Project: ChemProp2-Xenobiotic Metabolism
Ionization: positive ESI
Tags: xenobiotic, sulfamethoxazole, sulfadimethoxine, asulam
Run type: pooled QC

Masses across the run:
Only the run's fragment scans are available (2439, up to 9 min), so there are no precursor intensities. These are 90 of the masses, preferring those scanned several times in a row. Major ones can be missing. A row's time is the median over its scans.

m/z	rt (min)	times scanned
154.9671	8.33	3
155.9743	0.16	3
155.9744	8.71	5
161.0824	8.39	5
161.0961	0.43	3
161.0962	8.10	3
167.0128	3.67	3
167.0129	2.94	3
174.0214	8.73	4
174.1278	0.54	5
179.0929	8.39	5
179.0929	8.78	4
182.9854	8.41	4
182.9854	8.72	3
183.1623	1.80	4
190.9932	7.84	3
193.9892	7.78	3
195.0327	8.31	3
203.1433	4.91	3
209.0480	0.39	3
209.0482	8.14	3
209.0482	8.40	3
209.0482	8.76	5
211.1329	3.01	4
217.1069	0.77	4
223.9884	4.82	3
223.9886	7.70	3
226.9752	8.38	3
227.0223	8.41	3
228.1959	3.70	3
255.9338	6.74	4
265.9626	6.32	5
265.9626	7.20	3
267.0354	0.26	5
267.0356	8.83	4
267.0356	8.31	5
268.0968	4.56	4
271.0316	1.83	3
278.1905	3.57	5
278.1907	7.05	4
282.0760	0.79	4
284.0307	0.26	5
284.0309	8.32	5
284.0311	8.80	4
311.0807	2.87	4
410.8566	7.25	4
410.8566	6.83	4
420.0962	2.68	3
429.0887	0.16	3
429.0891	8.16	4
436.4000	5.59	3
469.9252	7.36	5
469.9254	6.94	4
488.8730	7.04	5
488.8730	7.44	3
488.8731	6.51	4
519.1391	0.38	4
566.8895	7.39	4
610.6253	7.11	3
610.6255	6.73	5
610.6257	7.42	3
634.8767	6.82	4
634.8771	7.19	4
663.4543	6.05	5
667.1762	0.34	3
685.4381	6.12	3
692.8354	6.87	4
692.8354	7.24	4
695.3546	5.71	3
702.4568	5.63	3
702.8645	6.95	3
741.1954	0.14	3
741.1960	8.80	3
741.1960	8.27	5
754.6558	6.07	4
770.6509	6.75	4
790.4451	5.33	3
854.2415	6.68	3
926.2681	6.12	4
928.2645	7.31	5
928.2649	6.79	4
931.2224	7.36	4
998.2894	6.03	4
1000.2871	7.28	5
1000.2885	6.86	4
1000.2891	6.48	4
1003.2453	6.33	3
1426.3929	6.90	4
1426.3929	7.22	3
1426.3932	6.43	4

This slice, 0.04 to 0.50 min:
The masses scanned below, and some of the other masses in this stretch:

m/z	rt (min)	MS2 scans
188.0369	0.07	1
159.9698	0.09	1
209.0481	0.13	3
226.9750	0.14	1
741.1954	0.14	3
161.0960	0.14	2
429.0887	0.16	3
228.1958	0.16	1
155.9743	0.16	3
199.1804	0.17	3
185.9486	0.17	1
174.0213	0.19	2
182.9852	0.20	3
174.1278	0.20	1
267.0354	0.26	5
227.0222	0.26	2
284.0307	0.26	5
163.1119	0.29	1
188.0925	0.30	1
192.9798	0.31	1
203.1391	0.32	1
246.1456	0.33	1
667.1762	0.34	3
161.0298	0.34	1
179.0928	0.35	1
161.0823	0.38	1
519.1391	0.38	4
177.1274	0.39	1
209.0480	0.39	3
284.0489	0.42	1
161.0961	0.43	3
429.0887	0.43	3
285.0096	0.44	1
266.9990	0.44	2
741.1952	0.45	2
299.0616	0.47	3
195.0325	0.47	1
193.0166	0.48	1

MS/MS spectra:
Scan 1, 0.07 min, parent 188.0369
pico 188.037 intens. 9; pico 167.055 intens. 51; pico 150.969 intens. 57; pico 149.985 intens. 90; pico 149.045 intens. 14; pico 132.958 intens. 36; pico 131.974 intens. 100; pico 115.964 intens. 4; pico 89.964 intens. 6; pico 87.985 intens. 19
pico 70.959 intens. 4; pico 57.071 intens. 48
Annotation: Likely inorganic or metal-containing ion. (p = 0.80)

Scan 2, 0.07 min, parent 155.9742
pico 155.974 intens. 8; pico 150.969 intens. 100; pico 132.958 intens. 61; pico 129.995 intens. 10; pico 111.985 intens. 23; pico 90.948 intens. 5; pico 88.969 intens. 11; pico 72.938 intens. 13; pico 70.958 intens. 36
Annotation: Likely inorganic or metal-containing ion. (p = 0.80)

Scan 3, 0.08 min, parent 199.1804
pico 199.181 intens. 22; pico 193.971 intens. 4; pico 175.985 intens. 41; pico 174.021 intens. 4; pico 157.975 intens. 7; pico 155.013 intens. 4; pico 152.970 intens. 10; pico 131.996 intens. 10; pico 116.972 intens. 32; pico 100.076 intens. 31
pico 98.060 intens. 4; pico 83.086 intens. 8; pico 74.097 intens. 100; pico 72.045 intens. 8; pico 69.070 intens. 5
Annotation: Ion C11H23N2O+, likely [M+H]+ of C11H22N2O; structure open. (p = 0.89). Likely class: Organic carbonic acids and derivatives. A better scan would help confirm this.
Ranked candidates for C11H22N2O [M+H]+: 18% 3-cyclohexyl-1,1-diethylurea, CCN(CC)C(=O)NC1CCCCC1; 82% none of these

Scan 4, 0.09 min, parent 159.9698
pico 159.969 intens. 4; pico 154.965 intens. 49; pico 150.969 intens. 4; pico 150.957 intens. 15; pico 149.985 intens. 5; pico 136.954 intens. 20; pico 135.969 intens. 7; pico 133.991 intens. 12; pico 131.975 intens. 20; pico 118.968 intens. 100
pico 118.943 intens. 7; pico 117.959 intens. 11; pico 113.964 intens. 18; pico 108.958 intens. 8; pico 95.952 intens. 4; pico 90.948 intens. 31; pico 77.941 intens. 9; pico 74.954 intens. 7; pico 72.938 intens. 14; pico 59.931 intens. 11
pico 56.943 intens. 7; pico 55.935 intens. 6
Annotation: Likely inorganic or metal-containing ion. (p = 0.80)

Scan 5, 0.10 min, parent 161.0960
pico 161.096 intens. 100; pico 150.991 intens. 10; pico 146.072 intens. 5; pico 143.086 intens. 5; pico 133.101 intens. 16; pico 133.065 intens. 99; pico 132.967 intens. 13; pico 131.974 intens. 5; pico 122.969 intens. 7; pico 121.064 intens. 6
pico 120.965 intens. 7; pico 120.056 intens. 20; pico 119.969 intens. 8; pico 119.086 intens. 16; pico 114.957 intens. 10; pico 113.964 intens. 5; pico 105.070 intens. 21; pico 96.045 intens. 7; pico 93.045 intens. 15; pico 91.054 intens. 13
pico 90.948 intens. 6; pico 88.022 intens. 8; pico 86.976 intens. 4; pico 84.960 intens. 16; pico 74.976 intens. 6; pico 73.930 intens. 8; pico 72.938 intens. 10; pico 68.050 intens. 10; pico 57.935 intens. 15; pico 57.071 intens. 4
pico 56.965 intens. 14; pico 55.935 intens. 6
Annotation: Losses from the precursor: CO to 133.101, C2H4 to 133.065, C2H2O to 119.086. Ion formula probably C11H13O+. The call may need more than this one scan. (p = 0.84).
Ranked candidates for C11H14O2 [M+H-H2O]+: 9% 3-(4-ethylphenyl)propanoic Acid, CCc1ccc(CCC(=O)O)cc1; 4% Ethyl 3-phenylpropionate, CCOC(=O)CCc1ccccc1; 87% none of these

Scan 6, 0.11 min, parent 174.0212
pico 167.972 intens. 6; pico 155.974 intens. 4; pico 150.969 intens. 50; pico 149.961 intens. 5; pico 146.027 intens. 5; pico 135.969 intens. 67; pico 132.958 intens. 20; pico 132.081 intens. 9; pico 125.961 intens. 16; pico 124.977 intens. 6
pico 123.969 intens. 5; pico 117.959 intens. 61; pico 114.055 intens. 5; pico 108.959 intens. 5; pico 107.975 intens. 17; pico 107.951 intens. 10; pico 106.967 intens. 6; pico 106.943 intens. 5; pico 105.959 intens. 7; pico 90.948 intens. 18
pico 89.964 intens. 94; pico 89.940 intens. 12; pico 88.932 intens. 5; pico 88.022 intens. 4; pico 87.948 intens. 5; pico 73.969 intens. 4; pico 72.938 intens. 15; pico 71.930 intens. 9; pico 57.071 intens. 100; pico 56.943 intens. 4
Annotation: Likely inorganic or metal-containing ion. (p = 0.80)

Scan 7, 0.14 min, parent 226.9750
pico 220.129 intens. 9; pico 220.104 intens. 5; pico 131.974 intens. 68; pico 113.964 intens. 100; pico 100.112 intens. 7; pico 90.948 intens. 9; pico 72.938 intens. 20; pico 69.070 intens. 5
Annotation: Likely iron adduct ion: FeC6H7N2O4+. (p = 0.51)

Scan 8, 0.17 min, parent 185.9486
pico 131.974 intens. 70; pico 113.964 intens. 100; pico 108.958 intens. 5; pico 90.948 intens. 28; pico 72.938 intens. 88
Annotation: Likely inorganic or metal-containing ion. (p = 0.80)

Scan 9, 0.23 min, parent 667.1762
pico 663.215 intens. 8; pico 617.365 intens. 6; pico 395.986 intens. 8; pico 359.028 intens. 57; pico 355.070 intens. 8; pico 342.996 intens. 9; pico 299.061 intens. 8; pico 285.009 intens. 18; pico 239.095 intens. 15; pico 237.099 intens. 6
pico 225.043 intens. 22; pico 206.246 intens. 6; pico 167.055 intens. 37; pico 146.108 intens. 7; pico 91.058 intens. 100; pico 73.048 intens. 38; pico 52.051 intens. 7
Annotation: Likely siloxane background ion. (p = 0.95)

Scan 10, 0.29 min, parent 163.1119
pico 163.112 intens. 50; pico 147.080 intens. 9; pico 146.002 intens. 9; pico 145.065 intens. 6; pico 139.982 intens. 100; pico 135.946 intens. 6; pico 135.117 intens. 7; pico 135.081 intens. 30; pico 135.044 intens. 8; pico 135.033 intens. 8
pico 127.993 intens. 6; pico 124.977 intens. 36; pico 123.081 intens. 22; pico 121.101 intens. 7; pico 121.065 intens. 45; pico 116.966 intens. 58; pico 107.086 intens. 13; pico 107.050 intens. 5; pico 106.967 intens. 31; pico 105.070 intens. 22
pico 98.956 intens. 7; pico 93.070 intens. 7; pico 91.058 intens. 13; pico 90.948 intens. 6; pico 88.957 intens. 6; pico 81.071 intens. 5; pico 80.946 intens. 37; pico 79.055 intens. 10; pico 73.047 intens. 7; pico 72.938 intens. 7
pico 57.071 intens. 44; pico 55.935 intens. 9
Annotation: Losses from the precursor: C2H4 to 135.081, C3H6 to 121.065. Ion formula probably C11H15O+. The call may need more than this one scan.

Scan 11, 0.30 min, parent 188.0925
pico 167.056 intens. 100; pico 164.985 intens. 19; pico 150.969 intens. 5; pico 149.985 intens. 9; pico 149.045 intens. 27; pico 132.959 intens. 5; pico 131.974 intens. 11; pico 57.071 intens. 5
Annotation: Likely siloxane background ion. (p = 0.95)

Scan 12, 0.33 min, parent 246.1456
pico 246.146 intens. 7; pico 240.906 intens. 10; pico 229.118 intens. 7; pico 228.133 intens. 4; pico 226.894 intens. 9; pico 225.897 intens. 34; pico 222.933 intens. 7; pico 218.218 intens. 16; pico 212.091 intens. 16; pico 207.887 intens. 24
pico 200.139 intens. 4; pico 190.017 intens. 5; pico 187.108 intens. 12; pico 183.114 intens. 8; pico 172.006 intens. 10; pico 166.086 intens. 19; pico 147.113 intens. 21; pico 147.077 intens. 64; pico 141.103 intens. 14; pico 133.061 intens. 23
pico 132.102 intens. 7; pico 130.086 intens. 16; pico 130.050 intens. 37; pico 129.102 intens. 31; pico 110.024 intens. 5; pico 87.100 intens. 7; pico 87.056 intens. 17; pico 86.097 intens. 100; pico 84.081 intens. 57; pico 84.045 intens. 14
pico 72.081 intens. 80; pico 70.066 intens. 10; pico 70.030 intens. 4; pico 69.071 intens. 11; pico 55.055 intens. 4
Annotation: Ion formula probably C10H20N3O4+. (p = 0.81) Likely class: Carboxylic acids and derivatives.

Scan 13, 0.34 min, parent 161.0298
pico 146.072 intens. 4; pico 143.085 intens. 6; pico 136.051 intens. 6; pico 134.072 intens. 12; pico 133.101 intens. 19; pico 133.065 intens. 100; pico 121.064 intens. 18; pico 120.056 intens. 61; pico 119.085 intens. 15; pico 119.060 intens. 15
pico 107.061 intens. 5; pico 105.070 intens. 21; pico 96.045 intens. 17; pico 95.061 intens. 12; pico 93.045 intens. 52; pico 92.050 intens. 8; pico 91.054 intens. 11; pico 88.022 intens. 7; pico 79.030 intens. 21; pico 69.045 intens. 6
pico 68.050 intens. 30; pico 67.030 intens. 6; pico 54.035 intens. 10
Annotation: No annotation.

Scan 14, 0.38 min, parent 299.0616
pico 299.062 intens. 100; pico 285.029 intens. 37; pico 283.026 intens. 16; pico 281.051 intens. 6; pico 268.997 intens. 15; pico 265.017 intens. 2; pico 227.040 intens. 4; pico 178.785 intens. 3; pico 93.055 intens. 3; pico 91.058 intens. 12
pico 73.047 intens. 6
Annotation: Likely metal adduct ion. (p = 0.52)

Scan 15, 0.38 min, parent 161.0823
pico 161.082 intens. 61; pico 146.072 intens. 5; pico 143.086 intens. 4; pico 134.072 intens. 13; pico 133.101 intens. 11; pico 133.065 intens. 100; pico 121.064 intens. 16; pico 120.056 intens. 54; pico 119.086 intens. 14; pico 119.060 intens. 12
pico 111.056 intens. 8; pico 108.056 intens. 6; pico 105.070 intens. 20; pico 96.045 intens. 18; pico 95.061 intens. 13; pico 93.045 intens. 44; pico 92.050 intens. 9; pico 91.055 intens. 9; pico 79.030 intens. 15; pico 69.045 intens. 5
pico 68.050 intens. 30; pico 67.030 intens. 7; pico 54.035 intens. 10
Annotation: Losses from the precursor: HCN to 134.072. Fragment formulas: 120.056 C6H6N3+, 93.045 C5H5N2+. The ion is C8H9N4+. (p = 1.00)

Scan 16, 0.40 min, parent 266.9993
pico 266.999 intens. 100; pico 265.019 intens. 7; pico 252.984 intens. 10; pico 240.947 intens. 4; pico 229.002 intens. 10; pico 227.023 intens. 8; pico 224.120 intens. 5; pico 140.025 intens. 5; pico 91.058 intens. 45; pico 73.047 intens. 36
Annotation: Likely metal adduct ion. (p = 0.59)

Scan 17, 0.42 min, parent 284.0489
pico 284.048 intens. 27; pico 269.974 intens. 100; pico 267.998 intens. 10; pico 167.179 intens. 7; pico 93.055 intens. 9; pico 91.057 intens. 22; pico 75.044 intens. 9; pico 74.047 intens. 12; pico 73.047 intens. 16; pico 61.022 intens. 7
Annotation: Low-mass fragments fit 93.055 C3H9O3+, 75.044 C3H7O2+.

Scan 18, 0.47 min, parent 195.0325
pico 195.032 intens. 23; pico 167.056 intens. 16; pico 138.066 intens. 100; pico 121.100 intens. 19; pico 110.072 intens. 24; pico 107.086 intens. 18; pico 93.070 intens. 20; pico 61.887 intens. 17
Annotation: No annotation.

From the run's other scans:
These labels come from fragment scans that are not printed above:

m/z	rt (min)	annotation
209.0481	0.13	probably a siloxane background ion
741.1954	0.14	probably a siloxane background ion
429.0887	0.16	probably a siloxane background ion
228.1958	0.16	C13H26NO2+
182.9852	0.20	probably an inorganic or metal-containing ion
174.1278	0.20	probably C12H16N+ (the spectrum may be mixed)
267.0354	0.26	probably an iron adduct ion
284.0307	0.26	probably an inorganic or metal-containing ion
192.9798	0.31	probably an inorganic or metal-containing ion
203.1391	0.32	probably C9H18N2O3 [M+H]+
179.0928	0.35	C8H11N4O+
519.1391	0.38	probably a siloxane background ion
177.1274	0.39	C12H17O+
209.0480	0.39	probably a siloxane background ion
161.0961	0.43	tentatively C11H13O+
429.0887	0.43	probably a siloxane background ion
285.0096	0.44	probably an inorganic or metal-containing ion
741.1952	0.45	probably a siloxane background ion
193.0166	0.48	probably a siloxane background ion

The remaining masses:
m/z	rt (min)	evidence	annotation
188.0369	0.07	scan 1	probably an inorganic or metal-containing ion
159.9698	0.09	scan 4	probably an inorganic or metal-containing ion
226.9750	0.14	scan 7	probably an iron adduct ion
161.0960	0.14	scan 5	tentatively C11H13O+
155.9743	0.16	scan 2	probably an inorganic or metal-containing ion
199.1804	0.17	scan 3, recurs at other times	probably C11H22N2O [M+H]+ (perhaps background, or a peak's tail)
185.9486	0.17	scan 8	probably an inorganic or metal-containing ion
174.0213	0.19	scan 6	probably an inorganic or metal-containing ion
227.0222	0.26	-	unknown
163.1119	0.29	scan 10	tentatively C11H15O+
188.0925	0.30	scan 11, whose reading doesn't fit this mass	unknown
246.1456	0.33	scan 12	tentatively C10H20N3O4+
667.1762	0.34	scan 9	probably a siloxane background ion
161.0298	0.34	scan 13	unknown
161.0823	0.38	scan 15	C8H9N4+
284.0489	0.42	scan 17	unknown
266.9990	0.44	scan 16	probably a metal adduct ion
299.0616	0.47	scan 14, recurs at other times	probably a metal adduct ion (perhaps background, or a peak's tail)
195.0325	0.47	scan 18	unknown